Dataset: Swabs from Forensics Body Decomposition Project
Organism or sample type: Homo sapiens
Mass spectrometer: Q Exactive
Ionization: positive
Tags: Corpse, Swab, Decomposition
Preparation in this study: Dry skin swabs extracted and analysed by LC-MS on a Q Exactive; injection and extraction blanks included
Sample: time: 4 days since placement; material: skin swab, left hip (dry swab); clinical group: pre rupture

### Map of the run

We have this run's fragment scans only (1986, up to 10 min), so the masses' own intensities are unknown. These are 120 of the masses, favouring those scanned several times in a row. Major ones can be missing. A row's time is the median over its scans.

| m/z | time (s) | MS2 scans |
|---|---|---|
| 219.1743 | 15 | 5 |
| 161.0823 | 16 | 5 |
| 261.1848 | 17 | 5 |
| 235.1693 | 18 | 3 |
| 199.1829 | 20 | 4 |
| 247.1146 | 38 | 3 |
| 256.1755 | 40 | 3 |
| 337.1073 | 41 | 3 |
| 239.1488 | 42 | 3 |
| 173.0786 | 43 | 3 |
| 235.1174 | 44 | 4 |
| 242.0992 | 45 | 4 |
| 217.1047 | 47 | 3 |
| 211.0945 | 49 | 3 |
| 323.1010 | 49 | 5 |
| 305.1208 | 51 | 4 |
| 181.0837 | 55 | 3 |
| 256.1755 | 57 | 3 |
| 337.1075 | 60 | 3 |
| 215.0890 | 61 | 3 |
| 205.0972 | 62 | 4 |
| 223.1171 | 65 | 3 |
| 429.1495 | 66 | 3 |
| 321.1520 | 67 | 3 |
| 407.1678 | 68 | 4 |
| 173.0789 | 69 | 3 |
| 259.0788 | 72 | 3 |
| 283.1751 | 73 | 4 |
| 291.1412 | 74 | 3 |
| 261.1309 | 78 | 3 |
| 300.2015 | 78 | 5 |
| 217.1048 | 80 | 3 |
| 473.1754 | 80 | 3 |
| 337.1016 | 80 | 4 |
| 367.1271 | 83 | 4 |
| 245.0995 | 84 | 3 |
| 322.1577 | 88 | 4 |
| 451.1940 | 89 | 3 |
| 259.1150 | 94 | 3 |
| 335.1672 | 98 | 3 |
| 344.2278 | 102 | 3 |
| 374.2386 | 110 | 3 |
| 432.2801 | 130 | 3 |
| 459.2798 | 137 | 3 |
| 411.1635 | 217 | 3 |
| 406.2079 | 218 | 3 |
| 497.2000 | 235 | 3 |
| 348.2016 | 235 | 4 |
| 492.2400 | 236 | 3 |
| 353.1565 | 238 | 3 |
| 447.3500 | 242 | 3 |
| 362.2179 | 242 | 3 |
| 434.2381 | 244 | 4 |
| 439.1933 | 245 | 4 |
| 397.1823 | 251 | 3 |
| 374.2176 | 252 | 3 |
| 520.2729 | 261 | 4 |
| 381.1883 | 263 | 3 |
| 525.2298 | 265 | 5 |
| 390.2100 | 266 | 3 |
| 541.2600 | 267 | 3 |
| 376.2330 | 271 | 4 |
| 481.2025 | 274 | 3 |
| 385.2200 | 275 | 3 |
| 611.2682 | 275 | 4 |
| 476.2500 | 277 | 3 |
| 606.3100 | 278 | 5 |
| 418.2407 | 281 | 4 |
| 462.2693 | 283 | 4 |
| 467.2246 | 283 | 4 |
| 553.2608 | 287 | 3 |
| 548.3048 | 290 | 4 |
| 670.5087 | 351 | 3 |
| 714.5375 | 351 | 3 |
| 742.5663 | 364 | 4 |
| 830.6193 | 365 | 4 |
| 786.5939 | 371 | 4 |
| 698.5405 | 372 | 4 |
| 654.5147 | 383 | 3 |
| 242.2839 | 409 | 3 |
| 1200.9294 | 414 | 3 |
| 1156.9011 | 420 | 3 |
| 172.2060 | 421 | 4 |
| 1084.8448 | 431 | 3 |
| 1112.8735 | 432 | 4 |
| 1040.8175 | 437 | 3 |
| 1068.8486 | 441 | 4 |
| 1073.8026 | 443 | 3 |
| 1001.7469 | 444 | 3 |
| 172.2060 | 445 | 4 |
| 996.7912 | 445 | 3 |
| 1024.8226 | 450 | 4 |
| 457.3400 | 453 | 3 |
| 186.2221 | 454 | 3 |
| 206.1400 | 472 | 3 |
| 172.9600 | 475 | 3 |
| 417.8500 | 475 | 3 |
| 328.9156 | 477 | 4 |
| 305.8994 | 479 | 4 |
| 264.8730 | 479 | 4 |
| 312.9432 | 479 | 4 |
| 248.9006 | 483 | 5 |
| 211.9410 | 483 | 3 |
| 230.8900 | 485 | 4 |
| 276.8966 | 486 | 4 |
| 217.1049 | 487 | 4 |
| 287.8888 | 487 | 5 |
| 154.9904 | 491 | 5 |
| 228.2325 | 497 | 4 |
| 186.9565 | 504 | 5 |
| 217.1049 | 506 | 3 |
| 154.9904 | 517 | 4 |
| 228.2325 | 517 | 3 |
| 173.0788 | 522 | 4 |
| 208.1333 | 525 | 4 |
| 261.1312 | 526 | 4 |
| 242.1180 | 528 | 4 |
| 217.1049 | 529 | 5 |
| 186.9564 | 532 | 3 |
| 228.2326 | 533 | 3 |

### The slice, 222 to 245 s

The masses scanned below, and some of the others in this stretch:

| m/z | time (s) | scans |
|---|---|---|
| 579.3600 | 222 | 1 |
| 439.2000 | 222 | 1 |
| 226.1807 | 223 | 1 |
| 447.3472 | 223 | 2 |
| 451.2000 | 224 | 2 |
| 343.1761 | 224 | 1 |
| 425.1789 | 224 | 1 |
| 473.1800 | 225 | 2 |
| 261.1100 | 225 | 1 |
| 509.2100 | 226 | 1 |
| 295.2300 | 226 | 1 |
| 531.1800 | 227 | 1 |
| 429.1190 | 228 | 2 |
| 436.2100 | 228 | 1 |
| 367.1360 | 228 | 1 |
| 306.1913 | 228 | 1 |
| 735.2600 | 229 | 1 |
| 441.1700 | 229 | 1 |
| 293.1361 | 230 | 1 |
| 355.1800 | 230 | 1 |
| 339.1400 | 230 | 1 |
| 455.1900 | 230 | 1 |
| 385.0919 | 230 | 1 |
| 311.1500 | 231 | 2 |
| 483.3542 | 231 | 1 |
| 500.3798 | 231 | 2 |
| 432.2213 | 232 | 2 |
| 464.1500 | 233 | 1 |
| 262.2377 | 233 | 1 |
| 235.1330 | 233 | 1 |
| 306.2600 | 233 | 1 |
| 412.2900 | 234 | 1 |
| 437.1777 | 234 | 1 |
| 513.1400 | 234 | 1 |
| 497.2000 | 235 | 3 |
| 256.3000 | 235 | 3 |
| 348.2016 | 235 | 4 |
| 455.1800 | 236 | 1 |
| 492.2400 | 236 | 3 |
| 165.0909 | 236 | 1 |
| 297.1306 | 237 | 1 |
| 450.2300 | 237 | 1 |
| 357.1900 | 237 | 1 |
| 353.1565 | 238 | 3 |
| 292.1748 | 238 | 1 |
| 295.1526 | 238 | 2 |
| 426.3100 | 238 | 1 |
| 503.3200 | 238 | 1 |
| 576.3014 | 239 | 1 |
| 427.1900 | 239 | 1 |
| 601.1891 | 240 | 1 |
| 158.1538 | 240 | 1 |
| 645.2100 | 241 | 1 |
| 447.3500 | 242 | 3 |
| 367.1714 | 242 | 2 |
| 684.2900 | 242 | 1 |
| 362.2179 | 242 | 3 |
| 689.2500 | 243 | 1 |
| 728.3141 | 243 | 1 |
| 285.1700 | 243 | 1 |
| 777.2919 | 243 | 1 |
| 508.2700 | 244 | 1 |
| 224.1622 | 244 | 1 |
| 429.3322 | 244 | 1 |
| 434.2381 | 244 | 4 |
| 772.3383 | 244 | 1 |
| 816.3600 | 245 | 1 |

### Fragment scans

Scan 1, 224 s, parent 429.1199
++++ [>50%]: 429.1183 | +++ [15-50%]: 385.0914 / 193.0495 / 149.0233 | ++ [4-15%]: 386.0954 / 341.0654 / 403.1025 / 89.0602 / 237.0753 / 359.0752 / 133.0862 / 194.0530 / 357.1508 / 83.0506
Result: Tentative composition C22H21O9+. (p = 0.56).
Fragment ions: 429.1183: C22H21O9+ (precursor); 403.1025: C20H19O9+; 385.0914: C20H17O8+; 341.0654: C18H13O7+; 237.0753: C12H13O5+; 193.0495: C10H9O4+; 149.0233: C8H5O3+; 89.0602: C4H9O2+

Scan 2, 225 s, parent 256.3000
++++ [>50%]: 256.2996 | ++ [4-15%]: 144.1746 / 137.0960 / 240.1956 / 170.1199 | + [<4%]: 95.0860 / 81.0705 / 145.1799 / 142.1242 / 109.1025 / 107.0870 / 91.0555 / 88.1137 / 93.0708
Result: Tentative composition C17H38N+.

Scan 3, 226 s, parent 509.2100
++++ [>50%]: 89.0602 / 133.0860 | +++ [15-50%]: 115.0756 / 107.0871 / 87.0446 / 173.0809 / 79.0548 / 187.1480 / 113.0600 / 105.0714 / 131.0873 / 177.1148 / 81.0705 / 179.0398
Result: By mass alone: 115.0756 C6H11O2+, 113.0600 C6H9O2+, 89.0602 C4H9O2+, 87.0446 C4H7O2+, 81.0705 C6H9+, 79.0548 C6H7+.

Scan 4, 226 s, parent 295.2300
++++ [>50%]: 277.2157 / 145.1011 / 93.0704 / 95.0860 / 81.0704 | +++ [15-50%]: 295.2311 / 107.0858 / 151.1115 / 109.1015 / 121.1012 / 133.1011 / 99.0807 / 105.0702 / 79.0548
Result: By mass alone: 95.0860 C7H11+, 93.0704 C7H9+, 81.0704 C6H9+, 79.0548 C6H7+.

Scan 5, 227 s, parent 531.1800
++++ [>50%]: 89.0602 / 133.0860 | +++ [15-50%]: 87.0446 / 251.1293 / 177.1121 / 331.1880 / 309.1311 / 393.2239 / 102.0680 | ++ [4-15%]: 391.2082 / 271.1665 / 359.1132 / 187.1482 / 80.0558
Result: By mass alone: 89.0602 C4H9O2+, 87.0446 C4H7O2+.

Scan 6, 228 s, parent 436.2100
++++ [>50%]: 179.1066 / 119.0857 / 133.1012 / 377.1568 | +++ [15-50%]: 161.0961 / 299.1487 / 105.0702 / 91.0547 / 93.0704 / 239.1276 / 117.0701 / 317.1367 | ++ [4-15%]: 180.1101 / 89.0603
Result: By mass alone: 119.0857 C9H11+, 117.0701 C9H9+, 105.0702 C8H9+, 93.0704 C7H9+, 91.0547 C7H7+, 89.0603 C4H9O2+.

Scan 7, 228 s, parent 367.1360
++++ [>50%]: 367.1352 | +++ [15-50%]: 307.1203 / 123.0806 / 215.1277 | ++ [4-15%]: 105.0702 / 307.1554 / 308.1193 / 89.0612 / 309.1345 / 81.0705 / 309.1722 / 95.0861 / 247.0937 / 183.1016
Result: Ion formula C16H24NaO8+; adduct and structure open. A better scan would help confirm this.

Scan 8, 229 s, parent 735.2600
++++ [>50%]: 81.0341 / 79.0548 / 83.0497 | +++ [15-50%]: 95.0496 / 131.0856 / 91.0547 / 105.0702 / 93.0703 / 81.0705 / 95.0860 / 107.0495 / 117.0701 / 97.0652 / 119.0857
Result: By mass alone: 131.0856 C10H11+, 119.0857 C9H11+, 117.0701 C9H9+, 107.0495 C7H7O+, 105.0702 C8H9+, 97.0652 C6H9O+, 95.0860 C7H11+, 95.0496 C6H7O+, 93.0703 C7H9+, 91.0547 C7H7+, 83.0497 C5H7O+, 81.0705 C6H9+, 81.0341 C5H5O+, 79.0548 C6H7+. Ranked ion formulas (unconfirmed): C46H39O9+, score 0.37.

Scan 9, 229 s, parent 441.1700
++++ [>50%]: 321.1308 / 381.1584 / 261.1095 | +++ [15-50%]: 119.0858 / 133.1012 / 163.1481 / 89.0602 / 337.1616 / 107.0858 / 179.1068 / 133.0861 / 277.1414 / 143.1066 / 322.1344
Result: By mass alone: 163.1481 C12H19+, 119.0858 C9H11+, 107.0858 C8H11+, 89.0602 C4H9O2+.

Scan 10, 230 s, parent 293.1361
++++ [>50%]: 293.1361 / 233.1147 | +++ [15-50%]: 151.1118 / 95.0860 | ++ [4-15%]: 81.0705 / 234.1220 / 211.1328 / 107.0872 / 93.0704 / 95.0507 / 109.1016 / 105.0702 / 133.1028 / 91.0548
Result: Tentative composition C14H22NaO5+. (p = 0.69).
Fragment ions: 293.1361: C14H22NaO5+ (precursor); 233.1147: C12H18NaO3+; 211.1328: C12H19O3+; 151.1118: C10H15O+; 109.1016: C8H13+; 105.0702: C8H9+; 95.0860: C7H11+; 93.0704: C7H9+; 91.0548: C7H7+; 81.0705: C6H9+

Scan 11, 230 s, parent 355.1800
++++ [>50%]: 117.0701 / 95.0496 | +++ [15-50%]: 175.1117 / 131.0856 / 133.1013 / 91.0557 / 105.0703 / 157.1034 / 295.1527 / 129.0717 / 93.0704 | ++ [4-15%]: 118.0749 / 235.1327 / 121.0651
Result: By mass alone: 131.0856 C10H11+, 121.0651 C8H9O+, 117.0701 C9H9+, 105.0703 C8H9+, 95.0496 C6H7O+, 93.0704 C7H9+.

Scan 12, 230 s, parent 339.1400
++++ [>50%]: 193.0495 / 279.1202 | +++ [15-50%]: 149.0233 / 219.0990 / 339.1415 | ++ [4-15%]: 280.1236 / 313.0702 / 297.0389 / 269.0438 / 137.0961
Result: C15H24NaO7+; most likely C15H24O7 as [M+Na]+. No structure assigned. (p = 0.98).
Fragment ions: 339.1415: C15H24NaO7+ (precursor); 279.1202: C13H20NaO5+; 219.0990: C11H16NaO3+; 149.0233: C8H5O3+; 137.0961: C9H13O+

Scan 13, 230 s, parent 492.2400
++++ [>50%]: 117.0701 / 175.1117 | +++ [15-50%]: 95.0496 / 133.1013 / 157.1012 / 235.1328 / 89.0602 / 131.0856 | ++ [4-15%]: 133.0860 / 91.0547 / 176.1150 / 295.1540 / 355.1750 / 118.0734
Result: By mass alone: 157.1012 C12H13+, 131.0856 C10H11+, 117.0701 C9H9+, 95.0496 C6H7O+, 91.0547 C7H7+, 89.0602 C4H9O2+.

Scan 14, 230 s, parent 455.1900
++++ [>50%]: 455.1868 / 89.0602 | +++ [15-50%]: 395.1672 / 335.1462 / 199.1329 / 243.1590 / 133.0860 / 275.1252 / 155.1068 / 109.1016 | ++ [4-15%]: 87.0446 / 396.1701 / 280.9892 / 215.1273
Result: By mass alone: 109.1016 C8H13+, 89.0602 C4H9O2+, 87.0446 C4H7O2+.

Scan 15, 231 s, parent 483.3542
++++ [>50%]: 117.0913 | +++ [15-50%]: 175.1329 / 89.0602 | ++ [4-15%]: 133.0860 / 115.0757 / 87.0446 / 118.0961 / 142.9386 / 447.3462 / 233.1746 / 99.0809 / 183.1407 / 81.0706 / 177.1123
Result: [M+H]+ of C24H50O9; best candidate, uncertain: PPG (8), CC(O)COC(C)COC(C)COC(C)COC(C)COC(C)COC(C)COC(C)CO. (p = 0.61).
Ranked candidates for C24H50O9 [M+H]+: PPG (8), CC(O)COC(C)COC(C)COC(C)COC(C)COC(C)COC(C)COC(C)CO: 0.61; OCCCOCCCOCCCOCCCOCCCOCCCOCCCOCCCO: 0.03; CC(O)COC(C)COC(C)COC(C)COCC(C)OCC(C)OCC(C)OCC(C)O: 0.03; other: 0.33
Fragment ions: 233.1746: C12H25O4+; 175.1329: C9H19O3+; 117.0913: C6H13O2+; 115.0757: C6H11O2+; 99.0809: C6H11O+; 89.0602: C4H9O2+; 87.0446: C4H7O2+; 81.0706: C6H9+

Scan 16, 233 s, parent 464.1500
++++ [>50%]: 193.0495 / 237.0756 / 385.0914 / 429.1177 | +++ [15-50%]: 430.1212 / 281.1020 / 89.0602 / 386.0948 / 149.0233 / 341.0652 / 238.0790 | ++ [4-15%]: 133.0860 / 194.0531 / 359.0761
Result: By mass alone: 89.0602 C4H9O2+.

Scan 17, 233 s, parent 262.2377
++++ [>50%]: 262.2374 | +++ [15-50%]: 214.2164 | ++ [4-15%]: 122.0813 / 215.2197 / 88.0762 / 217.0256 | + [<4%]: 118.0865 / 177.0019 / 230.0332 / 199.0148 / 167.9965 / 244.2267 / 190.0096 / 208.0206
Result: C14H32NO3+; most likely C14H31NO3 as [M+H]+. No structure assigned. (p = 0.79).
Ranked candidates for C14H31NO3 [M+H]+: N,N-bis(2-hydroxyethyl)decan-1-amine oxide, CCCCCCCCCC[N+]([O-])(CCO)CCO: 0.35; other: 0.65
Fragment ions: 262.2374: C14H32NO3+ (precursor); 244.2267: C14H30NO2+; 214.2164: C13H28NO+; 122.0813: C4H12NO3+; 118.0865: C5H12NO2+; 88.0762: C4H10NO+

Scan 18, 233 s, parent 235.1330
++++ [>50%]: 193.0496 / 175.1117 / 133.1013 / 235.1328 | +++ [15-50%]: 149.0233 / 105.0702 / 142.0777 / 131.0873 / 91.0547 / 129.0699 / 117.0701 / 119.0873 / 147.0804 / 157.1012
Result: Ion formula C14H19O3+; adduct and structure open. May be an in-source fragment. (p = 1.00).
Fragment ions: 235.1328: C14H19O3+ (precursor); 175.1117: C12H15O+; 157.1012: C12H13+; 149.0233: C8H5O3+; 147.0804: C10H11O+; 142.0777: C11H10+•; 129.0699: C10H9+; 117.0701: C9H9+; 105.0702: C8H9+; 91.0547: C7H7+

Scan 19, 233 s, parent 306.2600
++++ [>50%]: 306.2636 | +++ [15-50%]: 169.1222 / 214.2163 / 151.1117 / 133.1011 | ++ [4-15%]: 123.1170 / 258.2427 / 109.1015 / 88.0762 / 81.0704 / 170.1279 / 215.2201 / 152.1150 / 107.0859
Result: By mass alone: 88.0762 C4H10NO+, 81.0704 C6H9+.

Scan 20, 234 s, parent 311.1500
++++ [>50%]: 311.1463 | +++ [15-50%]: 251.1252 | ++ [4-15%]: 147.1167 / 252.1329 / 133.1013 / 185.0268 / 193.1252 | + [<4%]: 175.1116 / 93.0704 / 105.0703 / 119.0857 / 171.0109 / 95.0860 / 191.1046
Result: By mass alone: 147.1167 C11H15+, 119.0857 C9H11+, 105.0703 C8H9+, 95.0860 C7H11+, 93.0704 C7H9+.

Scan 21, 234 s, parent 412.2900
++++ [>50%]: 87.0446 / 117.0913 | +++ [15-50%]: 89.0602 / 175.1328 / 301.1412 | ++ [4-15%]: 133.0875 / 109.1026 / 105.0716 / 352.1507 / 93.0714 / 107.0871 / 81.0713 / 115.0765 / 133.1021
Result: By mass alone: 117.0913 C6H13O2+, 89.0602 C4H9O2+, 87.0446 C4H7O2+. Ranked ion formulas (unconfirmed): C19H42NO8+, score 0.41.

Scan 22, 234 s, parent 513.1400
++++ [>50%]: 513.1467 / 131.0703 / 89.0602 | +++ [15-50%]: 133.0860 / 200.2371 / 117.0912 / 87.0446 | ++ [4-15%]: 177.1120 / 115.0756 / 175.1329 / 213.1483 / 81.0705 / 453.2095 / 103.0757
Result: Ranked ion formulas (unconfirmed): C26H25O11+, score 0.69. Assuming C26H25O11+: fragments: 131.0703 C6H11O3+, 117.0912 C6H13O2+, 115.0756 C6H11O2+, 103.0757 C5H11O2+, 89.0602 C4H9O2+, 87.0446 C4H7O2+, 81.0705 C6H9+.

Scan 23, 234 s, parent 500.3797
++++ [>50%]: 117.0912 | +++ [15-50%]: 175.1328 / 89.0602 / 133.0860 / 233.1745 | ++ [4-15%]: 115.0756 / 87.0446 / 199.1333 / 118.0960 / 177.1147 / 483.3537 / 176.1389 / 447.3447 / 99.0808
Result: Comes out with scan 15, and the two masses fit one molecule, C24H50O9, as [M+H]+ there and [M+NH4]+ here. Likely PPG (8), CC(O)COC(C)COC(C)COC(C)COC(C)COC(C)COC(C)COC(C)CO or a close isomer (C24H50O9, [M+NH4]+). (p = 0.77).
Ranked candidates for C24H50O9 [M+NH4]+: PPG (8), CC(O)COC(C)COC(C)COC(C)COC(C)COC(C)COC(C)COC(C)CO: 0.45; CC(O)COC(C)COC(C)COC(C)COCC(C)OCC(C)OCC(C)OCC(C)O: 0.11; OCCCOCCCOCCCOCCCOCCCOCCCOCCCOCCCO: 0.07; other: 0.37
Fragment ions: 483.3537: C24H51O9+; 233.1745: C12H25O4+; 199.1333: C11H19O3+; 175.1328: C9H19O3+; 117.0912: C6H13O2+; 115.0756: C6H11O2+; 99.0808: C6H11O+; 89.0602: C4H9O2+; 87.0446: C4H7O2+

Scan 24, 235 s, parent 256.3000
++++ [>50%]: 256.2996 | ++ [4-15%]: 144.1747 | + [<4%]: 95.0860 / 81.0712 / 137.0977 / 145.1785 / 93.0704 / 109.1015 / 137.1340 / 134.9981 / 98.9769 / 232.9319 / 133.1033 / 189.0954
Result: Ion formula C17H38N+; adduct and structure open. A better scan would help confirm this.

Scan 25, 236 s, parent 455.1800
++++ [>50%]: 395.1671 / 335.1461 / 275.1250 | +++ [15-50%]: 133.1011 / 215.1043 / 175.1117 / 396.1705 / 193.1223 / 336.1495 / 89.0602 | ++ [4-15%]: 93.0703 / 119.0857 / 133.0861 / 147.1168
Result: By mass alone: 147.1168 C11H15+, 119.0857 C9H11+, 93.0703 C7H9+, 89.0602 C4H9O2+.

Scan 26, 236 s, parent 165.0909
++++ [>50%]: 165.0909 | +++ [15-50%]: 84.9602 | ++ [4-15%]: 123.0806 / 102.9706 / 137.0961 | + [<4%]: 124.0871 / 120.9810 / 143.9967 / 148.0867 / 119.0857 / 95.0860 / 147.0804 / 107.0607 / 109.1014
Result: Ion formula C10H13O2+; adduct and structure open.

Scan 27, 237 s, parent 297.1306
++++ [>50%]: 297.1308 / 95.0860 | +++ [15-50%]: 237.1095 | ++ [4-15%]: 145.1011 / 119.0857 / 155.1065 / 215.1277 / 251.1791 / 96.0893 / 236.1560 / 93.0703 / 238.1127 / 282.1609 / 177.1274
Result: C13H22NaO6+; most likely C13H22O6 as [M+Na]+. No structure assigned. (p = 0.82).
Ranked candidates for C13H22O6 [M+Na]+: (3,5-diacetyloxy-2,4-dimethylpentyl) acetate, CC(=O)OCC(C)C(OC(C)=O)C(C)COC(C)=O: 0.05; 2,2-bis(acetyloxymethyl)pentyl acetate, CCCC(COC(C)=O)(COC(C)=O)COC(C)=O: 0.05; 4,7-diacetyloxyheptyl acetate, CC(=O)OCCCC(CCCOC(C)=O)OC(C)=O: 0.04; other: 0.86
Fragment ions: 297.1308: C13H22NaO6+ (precursor); 237.1095: C11H18NaO4+; 215.1277: C11H19O4+; 177.1274: C12H17O+; 155.1065: C9H15O2+; 145.1011: C11H13+; 119.0857: C9H11+; 95.0860: C7H11+; 93.0703: C7H9+

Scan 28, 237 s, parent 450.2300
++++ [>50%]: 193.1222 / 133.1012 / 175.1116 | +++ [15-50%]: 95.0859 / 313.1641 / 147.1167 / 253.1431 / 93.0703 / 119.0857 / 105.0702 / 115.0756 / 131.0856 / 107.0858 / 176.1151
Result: By mass alone: 147.1167 C11H15+, 131.0856 C10H11+, 119.0857 C9H11+, 115.0756 C6H11O2+, 107.0858 C8H11+, 105.0702 C8H9+, 95.0859 C7H11+, 93.0703 C7H9+.

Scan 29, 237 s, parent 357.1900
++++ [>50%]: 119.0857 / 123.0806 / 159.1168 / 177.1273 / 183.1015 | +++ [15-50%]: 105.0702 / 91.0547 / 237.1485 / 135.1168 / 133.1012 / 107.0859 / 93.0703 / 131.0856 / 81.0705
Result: C18H29O7+; most likely C18H28O7 as [M+H]+. No structure assigned. (p = 0.94).
Fragment ions: 237.1485: C14H21O3+; 183.1015: C10H15O3+; 177.1273: C12H17O+; 159.1168: C12H15+; 135.1168: C10H15+; 131.0856: C10H11+; 123.0806: C8H11O+; 119.0857: C9H11+; 107.0859: C8H11+; 105.0702: C8H9+; 93.0703: C7H9+; 91.0547: C7H7+; 81.0705: C6H9+

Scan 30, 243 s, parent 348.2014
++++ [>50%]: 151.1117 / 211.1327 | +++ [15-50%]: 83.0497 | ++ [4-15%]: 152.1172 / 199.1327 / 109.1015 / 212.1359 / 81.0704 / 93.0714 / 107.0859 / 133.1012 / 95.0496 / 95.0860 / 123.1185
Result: C16H30NO7+; most likely C16H26O7 as [M+NH4]+. No structure assigned. (p = 0.93).
Fragment ions: 211.1327: C12H19O3+; 199.1327: C11H19O3+; 151.1117: C10H15O+; 109.1015: C8H13+; 107.0859: C8H11+; 95.0860: C7H11+; 95.0496: C6H7O+; 83.0497: C5H7O+; 81.0704: C6H9+

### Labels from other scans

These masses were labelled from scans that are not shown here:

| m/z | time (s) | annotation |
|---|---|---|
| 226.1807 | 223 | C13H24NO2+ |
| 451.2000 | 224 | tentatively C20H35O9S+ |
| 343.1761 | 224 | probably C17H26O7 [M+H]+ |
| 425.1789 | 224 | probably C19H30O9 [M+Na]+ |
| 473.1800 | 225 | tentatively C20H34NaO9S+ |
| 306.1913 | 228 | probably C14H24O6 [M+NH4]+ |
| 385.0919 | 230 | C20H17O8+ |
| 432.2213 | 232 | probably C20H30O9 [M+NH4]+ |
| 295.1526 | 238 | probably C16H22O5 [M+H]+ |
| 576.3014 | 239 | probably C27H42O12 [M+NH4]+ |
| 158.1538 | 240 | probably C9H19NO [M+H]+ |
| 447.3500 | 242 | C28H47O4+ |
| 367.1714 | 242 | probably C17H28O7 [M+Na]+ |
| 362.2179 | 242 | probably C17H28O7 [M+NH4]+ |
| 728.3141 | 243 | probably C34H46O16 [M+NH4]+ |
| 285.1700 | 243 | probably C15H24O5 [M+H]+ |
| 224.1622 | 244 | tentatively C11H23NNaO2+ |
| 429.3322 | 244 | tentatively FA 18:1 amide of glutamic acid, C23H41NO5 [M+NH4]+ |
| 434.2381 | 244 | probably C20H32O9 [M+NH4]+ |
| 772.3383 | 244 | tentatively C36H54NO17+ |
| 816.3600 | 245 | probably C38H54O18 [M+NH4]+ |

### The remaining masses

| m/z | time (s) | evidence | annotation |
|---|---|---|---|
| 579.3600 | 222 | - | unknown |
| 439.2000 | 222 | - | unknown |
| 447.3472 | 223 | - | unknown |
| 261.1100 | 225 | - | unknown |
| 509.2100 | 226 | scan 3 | unknown |
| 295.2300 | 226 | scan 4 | unknown |
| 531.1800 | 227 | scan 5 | unknown |
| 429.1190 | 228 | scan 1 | tentatively C22H21O9+ |
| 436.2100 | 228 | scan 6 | unknown |
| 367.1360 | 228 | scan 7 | probably C16H24NaO8+ |
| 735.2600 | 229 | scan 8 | unknown |
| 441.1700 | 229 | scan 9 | unknown |
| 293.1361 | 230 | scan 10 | tentatively C14H22NaO5+ |
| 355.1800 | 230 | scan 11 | unknown |
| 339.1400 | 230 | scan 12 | probably C15H24O7 [M+Na]+ |
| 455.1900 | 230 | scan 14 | unknown |
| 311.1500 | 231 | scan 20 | unknown |
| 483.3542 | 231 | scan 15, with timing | probably [M+H]+ of the molecule that gives 500.3798 (likely PPG (8) or an isomer), usually a lab contaminant |
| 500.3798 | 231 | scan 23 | likely PPG (8) or an isomer, C24H50O9 [M+NH4]+, usually a lab contaminant |
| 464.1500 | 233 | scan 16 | unknown |
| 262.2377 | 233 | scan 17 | probably C14H31NO3 [M+H]+ |
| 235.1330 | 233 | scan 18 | C14H19O3+ |
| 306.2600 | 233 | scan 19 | unknown |
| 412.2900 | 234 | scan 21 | unknown |
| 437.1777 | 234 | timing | probably [M+Na]+ of the molecule that gives 432.2213 (C20H30O9) |
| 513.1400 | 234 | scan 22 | unknown |
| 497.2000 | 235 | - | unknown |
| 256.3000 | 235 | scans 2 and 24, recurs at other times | tentatively C17H38N+ (perhaps background, or a peak's tail) |
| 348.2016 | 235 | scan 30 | probably C16H26O7 [M+NH4]+ |
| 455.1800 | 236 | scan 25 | unknown |
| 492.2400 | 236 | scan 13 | unknown |
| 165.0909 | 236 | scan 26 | probably C10H13O2+ |
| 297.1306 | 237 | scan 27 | probably C13H22O6 [M+Na]+ |
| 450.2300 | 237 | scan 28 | unknown |
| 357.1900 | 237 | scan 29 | probably C18H28O7 [M+H]+ |
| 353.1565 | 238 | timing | probably [M+Na]+ of the molecule that gives 348.2016 (C16H26O7) |
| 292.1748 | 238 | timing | probably [M+NH4]+ of the molecule that gives 297.1306 (C13H22O6) |
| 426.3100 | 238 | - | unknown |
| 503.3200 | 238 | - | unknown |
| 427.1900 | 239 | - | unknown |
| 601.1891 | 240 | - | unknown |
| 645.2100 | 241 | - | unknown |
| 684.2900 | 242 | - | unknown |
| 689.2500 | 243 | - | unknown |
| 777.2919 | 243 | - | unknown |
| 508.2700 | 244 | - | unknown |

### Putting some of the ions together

- At 231 s, 2 masses probably come from one molecule, likely PPG (8) or an isomer (C24H50O9), usually a lab contaminant: 500.3798 [M+NH4]+ and 483.3542 [M+H]+.
- At 232 s, 2 masses probably come from one molecule, C20H30O9: 432.2213 [M+NH4]+ and 437.1777 [M+Na]+.
- At 235 s, 2 masses probably come from one molecule, C16H26O7: 348.2016 [M+NH4]+ and 353.1565 [M+Na]+.
- At 237 s, 2 masses probably come from one molecule, C13H22O6: 297.1306 [M+Na]+ and 292.1748 [M+NH4]+.